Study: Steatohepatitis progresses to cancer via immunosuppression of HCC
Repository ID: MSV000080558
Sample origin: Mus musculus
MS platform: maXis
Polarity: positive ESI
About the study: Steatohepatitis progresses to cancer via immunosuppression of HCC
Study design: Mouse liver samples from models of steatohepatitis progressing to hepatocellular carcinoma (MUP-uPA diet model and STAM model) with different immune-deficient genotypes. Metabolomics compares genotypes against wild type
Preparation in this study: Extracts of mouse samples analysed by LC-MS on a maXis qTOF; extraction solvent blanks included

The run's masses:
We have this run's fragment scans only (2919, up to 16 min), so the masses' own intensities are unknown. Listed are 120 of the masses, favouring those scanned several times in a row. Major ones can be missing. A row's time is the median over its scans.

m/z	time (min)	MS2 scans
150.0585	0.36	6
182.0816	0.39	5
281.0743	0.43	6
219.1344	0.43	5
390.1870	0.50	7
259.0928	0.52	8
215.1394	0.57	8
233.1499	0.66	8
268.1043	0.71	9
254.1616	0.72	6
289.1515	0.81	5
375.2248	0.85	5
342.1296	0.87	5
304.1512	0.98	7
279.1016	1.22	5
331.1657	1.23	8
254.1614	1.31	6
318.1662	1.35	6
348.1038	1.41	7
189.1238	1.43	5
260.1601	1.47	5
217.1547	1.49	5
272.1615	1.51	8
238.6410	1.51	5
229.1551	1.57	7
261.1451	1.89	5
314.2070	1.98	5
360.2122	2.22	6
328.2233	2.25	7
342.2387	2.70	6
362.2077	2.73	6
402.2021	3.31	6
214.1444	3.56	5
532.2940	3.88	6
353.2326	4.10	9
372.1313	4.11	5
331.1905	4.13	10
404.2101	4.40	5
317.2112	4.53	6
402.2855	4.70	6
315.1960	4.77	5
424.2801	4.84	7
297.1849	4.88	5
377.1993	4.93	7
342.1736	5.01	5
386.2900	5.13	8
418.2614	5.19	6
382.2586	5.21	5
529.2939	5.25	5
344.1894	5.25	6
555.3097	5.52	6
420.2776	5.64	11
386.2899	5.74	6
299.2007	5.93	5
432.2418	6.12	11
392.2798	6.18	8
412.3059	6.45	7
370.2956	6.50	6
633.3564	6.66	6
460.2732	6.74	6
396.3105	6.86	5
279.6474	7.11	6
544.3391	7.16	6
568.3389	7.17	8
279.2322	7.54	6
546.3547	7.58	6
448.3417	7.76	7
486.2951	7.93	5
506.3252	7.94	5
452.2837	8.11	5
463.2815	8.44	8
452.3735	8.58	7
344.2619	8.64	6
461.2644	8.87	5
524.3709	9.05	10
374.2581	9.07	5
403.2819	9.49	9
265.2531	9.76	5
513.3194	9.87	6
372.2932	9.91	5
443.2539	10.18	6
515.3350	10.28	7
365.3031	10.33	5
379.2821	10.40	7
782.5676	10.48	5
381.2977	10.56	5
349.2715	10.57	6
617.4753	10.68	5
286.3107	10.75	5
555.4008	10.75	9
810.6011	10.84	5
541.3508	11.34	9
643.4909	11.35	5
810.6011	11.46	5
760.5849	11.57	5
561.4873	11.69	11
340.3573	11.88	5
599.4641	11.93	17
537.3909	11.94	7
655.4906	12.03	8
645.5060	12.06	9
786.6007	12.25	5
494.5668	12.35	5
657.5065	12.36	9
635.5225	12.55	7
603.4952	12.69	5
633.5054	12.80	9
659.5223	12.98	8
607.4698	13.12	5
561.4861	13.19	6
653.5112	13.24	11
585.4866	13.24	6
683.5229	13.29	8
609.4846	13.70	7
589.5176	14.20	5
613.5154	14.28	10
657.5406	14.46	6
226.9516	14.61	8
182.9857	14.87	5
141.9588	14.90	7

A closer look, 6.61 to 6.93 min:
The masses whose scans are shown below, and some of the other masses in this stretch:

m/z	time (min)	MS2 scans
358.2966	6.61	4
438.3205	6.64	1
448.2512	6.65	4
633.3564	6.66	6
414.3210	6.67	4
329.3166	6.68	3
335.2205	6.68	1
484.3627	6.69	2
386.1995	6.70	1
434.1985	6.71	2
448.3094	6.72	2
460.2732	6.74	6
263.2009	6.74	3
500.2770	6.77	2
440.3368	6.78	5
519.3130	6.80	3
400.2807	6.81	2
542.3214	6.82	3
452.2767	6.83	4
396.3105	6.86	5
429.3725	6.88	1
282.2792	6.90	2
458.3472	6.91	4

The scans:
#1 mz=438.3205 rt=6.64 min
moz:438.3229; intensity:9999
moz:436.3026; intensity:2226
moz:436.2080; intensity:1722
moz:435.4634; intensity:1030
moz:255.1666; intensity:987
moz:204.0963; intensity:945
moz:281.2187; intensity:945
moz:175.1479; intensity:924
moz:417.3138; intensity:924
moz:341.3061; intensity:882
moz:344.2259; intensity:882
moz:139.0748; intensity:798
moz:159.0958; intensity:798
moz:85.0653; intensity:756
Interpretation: Ion formula probably C25H44NO5+.

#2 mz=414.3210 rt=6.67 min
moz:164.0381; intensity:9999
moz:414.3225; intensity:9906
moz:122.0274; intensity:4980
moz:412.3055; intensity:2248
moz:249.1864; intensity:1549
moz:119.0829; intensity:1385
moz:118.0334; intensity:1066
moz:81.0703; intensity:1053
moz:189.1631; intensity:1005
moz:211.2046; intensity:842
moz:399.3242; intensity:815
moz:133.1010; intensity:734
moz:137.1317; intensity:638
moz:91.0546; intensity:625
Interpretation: Ion formula probably C23H44NO5+. This scan alone may not settle the call. Much of the strong signal is not assigned to this ion.

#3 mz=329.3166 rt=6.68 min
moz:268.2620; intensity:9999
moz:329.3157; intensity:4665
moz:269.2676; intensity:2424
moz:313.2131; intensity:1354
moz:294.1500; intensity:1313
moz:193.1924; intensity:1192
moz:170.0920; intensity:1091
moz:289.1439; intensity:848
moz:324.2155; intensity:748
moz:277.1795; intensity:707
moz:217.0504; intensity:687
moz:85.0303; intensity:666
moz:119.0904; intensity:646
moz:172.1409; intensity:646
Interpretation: Ion formula probably C19H41N2O2+. (p = 0.68).
Ranked candidates for C19H40N2O2 [M+H]+: N,N-dimethyl-3-(tetradecanoylamino)propan-1-amine oxide, CCCCCCCCCCCCCC(=O)NCCC[N+](C)(C)[O-]: 0.38; 6-(2-hydroxyethylamino)-N-undecylhexanamide, CCCCCCCCCCCNC(=O)CCCCCNCCO: 0.03; none of these: 0.59
Assigned peaks: 268.2620: C17H34NO+ (loss of C2H7NO); 329.3157: C19H41N2O2+ (precursor)

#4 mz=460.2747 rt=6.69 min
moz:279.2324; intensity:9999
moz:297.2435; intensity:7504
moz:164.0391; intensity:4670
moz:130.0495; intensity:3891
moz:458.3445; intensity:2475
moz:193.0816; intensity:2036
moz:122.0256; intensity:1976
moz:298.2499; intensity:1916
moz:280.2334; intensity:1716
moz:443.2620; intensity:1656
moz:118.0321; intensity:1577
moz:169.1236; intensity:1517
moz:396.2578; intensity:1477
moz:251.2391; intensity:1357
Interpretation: Ion formula probably C23H42NO6S+. This scan alone may not settle the call. (p = 0.82).
Assigned peaks: 118.0321: C4H8NOS+; 130.0495: C5H8NO3+; 279.2324: C18H31O2+; 297.2435: C18H33O3+; 396.2578: C22H38NO3S+ (loss of CH2O2 + H2O)

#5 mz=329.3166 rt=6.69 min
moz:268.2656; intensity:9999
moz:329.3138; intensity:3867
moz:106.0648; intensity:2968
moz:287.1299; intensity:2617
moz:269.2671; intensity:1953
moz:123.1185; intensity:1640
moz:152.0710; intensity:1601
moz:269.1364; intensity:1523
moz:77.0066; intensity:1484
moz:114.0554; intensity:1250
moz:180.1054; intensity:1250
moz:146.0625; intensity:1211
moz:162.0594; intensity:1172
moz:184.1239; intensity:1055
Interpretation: Ion formula probably C19H41N2O2+.

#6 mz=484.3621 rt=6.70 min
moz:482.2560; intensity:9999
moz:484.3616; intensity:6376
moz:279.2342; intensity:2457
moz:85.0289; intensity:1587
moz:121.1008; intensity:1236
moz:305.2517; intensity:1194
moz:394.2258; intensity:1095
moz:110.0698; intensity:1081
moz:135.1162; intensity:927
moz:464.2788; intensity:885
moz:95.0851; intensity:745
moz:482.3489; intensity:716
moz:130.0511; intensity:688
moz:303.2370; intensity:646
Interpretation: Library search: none. No confident formula. Low-mass fragments fit 135.1162 C10H15+, 121.1008 C9H13+, 95.0851 C7H11+, 85.0289 C4H5O2+.

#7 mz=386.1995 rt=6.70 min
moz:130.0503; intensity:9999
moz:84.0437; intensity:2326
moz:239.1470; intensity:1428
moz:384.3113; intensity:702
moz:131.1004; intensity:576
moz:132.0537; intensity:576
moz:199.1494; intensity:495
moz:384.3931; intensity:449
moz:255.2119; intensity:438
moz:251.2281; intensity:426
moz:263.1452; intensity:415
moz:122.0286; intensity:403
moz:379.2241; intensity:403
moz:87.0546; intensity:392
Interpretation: Composition C19H32NO5S+; not identified further. (p = 0.92). Class: Carboxylic acids and derivatives.
Assigned peaks: 84.0437: C4H6NO+; 130.0503: C5H8NO3+; 199.1494: C15H19+; 239.1470: C14H23OS+; 263.1452: C16H23OS+

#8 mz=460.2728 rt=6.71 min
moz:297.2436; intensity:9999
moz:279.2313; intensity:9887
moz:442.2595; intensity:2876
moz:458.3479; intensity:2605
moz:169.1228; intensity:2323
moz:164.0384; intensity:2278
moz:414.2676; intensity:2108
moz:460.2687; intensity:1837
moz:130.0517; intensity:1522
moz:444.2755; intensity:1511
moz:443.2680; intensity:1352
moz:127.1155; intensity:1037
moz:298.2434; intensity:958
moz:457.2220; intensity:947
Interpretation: Likely formula C23H41NO6S ([M+H]+, ion C23H42NO6S+). (p = 0.71). Class: Carboxylic acids and derivatives.
Assigned peaks: 164.0384: C5H10NO3S+; 169.1228: C10H17O2+; 279.2313: C18H31O2+; 297.2436: C18H33O3+; 414.2676: C22H40NO4S+ (loss of CH2O2); 442.2595: C23H40NO5S+ (loss of H2O); 443.2680: C23H41NO5S+•; 460.2687: C23H42NO6S+ (precursor)

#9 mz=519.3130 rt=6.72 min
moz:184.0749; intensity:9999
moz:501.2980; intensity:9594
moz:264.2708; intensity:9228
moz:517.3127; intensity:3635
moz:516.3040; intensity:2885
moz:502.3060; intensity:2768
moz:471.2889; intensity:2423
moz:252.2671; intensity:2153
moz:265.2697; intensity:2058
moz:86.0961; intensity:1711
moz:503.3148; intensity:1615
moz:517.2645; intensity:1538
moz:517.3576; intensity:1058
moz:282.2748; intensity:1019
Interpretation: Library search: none. No confident formula. Low-mass fragments fit 86.0961 C5H12N+.

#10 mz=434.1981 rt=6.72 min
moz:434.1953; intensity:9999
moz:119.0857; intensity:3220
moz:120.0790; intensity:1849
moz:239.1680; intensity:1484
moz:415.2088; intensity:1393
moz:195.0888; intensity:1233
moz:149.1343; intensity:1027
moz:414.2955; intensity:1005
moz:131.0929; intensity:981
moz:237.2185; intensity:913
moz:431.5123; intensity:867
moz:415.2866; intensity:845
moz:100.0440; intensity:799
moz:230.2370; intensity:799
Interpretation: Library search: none. No confident formula. Low-mass fragments fit 119.0857 C9H11+.

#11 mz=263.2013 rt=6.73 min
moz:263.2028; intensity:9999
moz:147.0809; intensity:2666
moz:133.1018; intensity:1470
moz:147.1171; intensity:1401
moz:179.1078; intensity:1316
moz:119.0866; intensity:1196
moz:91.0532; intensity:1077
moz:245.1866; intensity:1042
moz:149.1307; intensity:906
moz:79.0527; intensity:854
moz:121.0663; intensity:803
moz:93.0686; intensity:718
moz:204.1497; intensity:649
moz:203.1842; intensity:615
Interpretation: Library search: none. No confident formula. Low-mass fragments fit 147.1171 C11H15+, 133.1018 C10H13+, 119.0866 C9H11+.

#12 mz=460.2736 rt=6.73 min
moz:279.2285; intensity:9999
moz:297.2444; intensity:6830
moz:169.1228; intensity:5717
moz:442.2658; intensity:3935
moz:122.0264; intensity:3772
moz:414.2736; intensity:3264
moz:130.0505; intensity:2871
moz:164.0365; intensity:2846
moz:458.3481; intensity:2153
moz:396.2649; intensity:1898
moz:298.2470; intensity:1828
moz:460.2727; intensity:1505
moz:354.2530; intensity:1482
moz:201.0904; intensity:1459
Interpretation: Ion formula probably C23H42NO6S+. This scan alone may not settle the call. (p = 0.81).
Assigned peaks: 122.0264: C3H8NO2S+; 130.0505: C5H8NO3+; 164.0365: C5H10NO3S+; 169.1228: C10H17O2+; 201.0904: C13H13O2+; 460.2727: C23H42NO6S+ (precursor)

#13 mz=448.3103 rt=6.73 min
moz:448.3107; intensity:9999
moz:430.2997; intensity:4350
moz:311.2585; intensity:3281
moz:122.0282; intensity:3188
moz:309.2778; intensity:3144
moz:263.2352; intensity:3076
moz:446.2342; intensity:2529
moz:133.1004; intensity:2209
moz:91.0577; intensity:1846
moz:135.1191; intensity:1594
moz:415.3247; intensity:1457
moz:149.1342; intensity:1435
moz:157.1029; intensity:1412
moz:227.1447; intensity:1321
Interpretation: Ion formula probably C23H46NO5S+. This scan alone may not settle the call.

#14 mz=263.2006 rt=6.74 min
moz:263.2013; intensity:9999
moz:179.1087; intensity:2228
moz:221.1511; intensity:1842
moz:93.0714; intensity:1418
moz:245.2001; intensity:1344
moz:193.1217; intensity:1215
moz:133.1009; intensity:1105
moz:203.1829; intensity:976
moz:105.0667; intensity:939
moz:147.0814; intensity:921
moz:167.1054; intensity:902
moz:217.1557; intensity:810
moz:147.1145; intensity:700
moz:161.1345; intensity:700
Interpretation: Composition C17H27O2+; not identified further.

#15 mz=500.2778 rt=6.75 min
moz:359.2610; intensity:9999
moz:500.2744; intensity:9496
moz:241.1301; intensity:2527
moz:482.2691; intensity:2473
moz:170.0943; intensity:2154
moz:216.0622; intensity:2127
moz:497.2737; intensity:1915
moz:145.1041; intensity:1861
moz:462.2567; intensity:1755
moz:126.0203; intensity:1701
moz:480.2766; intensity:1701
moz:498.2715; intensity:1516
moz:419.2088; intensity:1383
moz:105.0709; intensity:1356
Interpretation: LPE 20:5, C25H42NO7P, [M+H]+; lysophosphatidylethanolamine by its class-specific fragments.
Assigned peaks: 105.0709: C8H9+; 170.0943: C5H17NO3P+; 216.0622: C5H15NO6P+; 241.1301: C12H19NO4+•; 419.2088: C19H34NO7P+•; 482.2691: C25H41NO6P+ (loss of H2O); 500.2744: C25H43NO7P+ (precursor)

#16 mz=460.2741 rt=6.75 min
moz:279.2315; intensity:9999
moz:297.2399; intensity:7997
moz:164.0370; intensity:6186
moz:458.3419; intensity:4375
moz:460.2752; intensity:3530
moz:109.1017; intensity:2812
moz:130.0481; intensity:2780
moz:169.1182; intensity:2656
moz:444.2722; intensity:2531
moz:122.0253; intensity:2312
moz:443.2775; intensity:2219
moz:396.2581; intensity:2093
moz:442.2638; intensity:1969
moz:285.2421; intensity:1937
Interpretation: Ion formula probably C23H42NO6S+.

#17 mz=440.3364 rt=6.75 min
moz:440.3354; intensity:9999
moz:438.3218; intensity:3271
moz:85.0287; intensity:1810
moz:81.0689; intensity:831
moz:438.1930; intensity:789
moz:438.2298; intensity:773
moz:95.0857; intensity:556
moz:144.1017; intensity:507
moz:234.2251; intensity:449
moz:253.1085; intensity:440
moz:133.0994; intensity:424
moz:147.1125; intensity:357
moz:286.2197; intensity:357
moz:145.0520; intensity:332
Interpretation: acylcarnitine; CAR 18:2;O; C25H45NO5; [M+H]+.
Assigned peaks: 81.0689: C6H9+; 85.0287: C4H5O2+; 95.0857: C7H11+; 144.1017: C7H14NO2+; 145.0520: C9H7NO+•; 440.3354: C25H46NO5+ (precursor)

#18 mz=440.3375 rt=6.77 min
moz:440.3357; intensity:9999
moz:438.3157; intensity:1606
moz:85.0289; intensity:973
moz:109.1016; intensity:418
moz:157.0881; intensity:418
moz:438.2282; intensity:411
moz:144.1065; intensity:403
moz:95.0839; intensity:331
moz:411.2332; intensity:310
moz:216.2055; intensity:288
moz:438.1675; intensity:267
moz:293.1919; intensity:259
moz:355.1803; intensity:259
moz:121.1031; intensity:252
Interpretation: Ion formula probably C25H46NO5+.

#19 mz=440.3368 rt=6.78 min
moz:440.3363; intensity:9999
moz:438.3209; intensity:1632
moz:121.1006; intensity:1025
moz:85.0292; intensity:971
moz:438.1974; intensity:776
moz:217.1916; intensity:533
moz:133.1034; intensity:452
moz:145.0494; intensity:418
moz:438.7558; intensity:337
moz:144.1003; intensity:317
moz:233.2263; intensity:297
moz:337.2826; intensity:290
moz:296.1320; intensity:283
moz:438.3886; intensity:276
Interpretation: Ion formula probably C25H46NO5+.

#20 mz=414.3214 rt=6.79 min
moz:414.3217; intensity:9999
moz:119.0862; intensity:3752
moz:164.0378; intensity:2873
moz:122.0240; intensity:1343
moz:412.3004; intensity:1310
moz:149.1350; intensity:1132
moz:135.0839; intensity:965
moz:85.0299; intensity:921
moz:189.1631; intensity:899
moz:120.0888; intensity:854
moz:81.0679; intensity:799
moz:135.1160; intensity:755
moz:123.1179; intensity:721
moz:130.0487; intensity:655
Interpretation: Ion formula probably C23H44NO5+.

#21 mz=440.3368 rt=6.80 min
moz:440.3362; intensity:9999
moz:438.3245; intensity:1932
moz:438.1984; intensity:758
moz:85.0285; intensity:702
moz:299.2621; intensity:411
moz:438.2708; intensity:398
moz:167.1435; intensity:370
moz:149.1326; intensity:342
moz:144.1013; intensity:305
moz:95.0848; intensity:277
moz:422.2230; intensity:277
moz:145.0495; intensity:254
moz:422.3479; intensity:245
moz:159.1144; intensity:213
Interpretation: Ion formula probably C25H46NO5+.

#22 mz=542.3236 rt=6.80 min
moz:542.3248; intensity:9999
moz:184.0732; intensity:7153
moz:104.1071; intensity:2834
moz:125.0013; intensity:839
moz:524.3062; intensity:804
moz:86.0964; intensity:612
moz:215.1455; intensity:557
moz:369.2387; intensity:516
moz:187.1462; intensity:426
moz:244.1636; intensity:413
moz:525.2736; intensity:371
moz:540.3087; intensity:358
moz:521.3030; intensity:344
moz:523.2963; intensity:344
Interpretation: lysophosphatidylcholine; LPC 20:5; C28H48NO7P; [M+H]+.
Assigned peaks: 86.0964: C5H12N+; 104.1071: C5H14NO+; 184.0732: C5H15NO4P+; 369.2387: C17H38O6P+; 542.3248: C28H49NO7P+ (precursor)

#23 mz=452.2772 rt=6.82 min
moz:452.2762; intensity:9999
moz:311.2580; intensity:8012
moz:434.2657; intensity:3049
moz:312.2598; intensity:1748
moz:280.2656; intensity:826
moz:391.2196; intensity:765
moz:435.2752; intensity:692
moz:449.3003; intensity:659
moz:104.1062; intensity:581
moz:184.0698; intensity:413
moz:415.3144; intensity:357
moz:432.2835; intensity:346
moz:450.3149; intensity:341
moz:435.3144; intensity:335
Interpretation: Composition C21H43NO7P+; not identified further. (p = 1.00). Class: Glycerophospholipids.
Assigned peaks: 104.1062: C5H14NO+; 311.2580: C19H35O3+; 434.2657: C21H41NO6P+ (loss of H2O); 452.2762: C21H43NO7P+ (precursor)

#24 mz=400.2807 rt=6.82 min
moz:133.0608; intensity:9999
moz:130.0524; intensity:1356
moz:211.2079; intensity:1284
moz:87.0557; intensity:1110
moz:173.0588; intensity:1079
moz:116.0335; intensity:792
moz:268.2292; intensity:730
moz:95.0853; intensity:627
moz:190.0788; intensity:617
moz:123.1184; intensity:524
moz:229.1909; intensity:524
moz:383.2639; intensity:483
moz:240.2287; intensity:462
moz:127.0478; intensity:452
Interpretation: [M+H]+ of C20H37N3O5; probably CCCCCCCCCCCCCC(=O)NCC(=O)NC(CC(N)=O)C(=O)O or a near isomer. (p = 0.71). Class: Carboxylic acids and derivatives.
Assigned peaks: 87.0557: C3H7N2O+; 95.0853: C7H11+; 116.0335: C4H6NO3+; 130.0524: C8H6N2+•; 133.0608: C4H9N2O3+; 173.0588: C11H9O2+; 229.1909: C12H25N2O2+

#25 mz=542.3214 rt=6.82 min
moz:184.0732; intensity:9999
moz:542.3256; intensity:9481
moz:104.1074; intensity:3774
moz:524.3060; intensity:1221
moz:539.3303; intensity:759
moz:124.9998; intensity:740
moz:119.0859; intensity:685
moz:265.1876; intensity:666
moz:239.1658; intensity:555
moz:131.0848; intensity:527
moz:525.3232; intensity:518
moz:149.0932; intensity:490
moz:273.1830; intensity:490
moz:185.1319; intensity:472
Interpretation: Fragments are those of a lysophosphatidylcholine. Mass fits LPC 20:5, C28H48NO7P, as [M+H]+. Double-bond position and branching are not determined.
Assigned peaks: 104.1074: C5H14NO+; 119.0859: C9H11+; 124.9998: C2H6O4P+; 131.0848: C10H11+; 184.0732: C5H15NO4P+; 185.1319: C14H17+; 239.1658: C14H23O3+; 542.3256: C28H49NO7P+ (precursor)

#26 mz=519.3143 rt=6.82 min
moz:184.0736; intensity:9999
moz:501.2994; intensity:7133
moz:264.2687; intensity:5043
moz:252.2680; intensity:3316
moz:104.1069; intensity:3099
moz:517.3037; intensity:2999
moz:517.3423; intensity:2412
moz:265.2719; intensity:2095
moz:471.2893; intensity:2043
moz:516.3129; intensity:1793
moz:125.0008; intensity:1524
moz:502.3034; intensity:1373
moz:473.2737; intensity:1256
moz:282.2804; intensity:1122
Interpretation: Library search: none. No confident formula. Mass differences fit C2H6O to 473.2737. Low-mass fragments fit 104.1069 C5H14NO+.

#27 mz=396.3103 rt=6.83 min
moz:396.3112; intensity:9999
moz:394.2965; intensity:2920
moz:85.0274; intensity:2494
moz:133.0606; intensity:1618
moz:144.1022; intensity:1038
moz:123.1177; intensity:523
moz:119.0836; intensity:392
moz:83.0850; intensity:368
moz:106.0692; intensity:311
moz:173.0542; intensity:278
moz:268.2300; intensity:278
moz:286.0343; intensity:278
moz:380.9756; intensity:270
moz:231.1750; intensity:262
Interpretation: Ion formula probably C23H42NO4+.

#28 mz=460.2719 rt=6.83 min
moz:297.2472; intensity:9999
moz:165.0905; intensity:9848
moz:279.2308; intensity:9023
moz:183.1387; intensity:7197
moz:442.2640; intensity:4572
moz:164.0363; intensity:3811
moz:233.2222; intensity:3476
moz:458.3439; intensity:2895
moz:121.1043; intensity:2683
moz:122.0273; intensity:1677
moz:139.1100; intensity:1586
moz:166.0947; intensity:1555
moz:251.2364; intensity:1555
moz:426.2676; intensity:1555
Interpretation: Ion formula probably C23H42NO6S+. (p = 0.58).
Assigned peaks: 122.0273: C3H8NO2S+; 165.0905: C10H13O2+; 183.1387: C11H19O2+; 251.2364: C17H31O+; 279.2308: C18H31O2+; 442.2640: C23H40NO5S+ (loss of H2O)

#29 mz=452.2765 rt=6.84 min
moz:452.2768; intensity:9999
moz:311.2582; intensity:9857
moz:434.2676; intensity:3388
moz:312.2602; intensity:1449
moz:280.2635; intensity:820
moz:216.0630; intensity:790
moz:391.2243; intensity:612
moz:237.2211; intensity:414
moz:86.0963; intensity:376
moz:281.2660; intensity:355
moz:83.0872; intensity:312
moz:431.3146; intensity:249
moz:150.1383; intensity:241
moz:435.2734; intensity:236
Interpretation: Fragments are those of a lysophosphatidylethanolamine. Mass fits LPE 16:1, C21H42NO7P, as [M+H]+.
Assigned peaks: 216.0630: C5H15NO6P+; 237.2211: C16H29O+; 280.2635: C18H34NO+; 311.2582: C19H35O3+; 391.2243: C19H36O6P+ (loss of C2H7NO); 434.2676: C21H41NO6P+ (loss of H2O); 452.2768: C21H43NO7P+ (precursor)

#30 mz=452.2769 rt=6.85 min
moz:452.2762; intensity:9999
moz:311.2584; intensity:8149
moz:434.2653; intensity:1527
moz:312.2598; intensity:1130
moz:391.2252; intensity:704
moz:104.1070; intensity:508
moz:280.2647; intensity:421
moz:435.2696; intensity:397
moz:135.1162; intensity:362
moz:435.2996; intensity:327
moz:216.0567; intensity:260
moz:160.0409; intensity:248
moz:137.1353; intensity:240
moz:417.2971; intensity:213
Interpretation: Level 3: LPE 16:1 | C21H42NO7P | [M+H]+.
Assigned peaks: 135.1162: C10H15+; 280.2647: C18H34NO+; 311.2584: C19H35O3+; 391.2252: C19H36O6P+ (loss of C2H7NO); 434.2653: C21H41NO6P+ (loss of H2O); 452.2762: C21H43NO7P+ (precursor)

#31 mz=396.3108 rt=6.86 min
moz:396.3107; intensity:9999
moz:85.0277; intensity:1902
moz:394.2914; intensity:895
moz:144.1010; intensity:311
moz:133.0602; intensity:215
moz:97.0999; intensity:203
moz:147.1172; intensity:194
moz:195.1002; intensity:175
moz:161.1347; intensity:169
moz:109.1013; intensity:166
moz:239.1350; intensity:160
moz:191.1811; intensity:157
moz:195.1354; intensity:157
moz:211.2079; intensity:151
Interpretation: Composition C23H42NO4+; not identified further. This scan alone may not settle the call. (p = 0.97).
Assigned peaks: 85.0277: C4H5O2+; 109.1013: C8H13+; 144.1010: C7H14NO2+; 147.1172: C11H15+; 195.1002: C11H15O3+; 396.3107: C23H42NO4+ (precursor)

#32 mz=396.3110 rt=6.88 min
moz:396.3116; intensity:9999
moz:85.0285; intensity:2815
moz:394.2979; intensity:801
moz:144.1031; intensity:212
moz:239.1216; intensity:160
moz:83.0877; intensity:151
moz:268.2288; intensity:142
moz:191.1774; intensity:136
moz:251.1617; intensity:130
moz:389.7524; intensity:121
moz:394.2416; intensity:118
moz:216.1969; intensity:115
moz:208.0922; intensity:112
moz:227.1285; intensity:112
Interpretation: Composition C23H42NO4+; not identified further. (p = 0.99). Class: Fatty Acyls.
Assigned peaks: 85.0285: C4H5O2+; 216.1969: C12H26NO2+; 268.2288: C16H30NO2+; 396.3116: C23H42NO4+ (precursor)

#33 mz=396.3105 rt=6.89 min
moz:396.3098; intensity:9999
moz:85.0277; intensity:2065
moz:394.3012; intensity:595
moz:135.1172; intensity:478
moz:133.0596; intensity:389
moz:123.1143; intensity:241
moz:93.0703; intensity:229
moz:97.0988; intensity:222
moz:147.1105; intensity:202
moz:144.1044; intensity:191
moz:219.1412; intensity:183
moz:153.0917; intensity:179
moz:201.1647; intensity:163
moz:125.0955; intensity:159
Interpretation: Composition C23H42NO4+; not identified further. (p = 0.93). Class: Fatty Acyls.
Assigned peaks: 85.0277: C4H5O2+; 93.0703: C7H9+; 125.0955: C8H13O+; 135.1172: C10H15+; 153.0917: C9H13O2+; 201.1647: C15H21+; 396.3098: C23H42NO4+ (precursor)

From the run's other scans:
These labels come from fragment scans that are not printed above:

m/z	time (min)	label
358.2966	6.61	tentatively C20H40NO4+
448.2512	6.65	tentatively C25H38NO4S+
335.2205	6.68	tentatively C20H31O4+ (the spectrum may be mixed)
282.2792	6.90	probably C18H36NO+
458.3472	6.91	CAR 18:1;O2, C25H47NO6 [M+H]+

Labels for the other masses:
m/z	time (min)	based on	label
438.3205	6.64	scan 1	tentatively C25H44NO5+
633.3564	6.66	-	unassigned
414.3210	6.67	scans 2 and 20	tentatively C23H44NO5+ (the spectrum may be mixed)
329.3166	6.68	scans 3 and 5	tentatively C19H41N2O2+
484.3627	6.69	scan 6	unassigned
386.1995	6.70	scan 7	C19H32NO5S+
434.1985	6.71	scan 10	unassigned
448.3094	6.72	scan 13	tentatively C23H46NO5S+
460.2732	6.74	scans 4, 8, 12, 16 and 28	probably C23H41NO6S [M+H]+
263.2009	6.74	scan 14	probably C17H27O2+
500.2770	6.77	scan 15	LPE 20:5, C25H42NO7P [M+H]+
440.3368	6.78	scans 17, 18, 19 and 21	CAR 18:2;O, C25H45NO5 [M+H]+
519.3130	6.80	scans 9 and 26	unassigned
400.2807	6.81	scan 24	likely CCCCCCCCCCCCCC(=O)NCC(=O)NC(CC(N)=O)C(=O)O or an isomer, C20H37N3O5 [M+H]+
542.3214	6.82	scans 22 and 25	LPC 20:5, C28H48NO7P [M+H]+
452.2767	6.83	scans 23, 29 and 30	LPE 16:1, C21H42NO7P [M+H]+
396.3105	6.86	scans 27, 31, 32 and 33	tentatively C23H42NO4+
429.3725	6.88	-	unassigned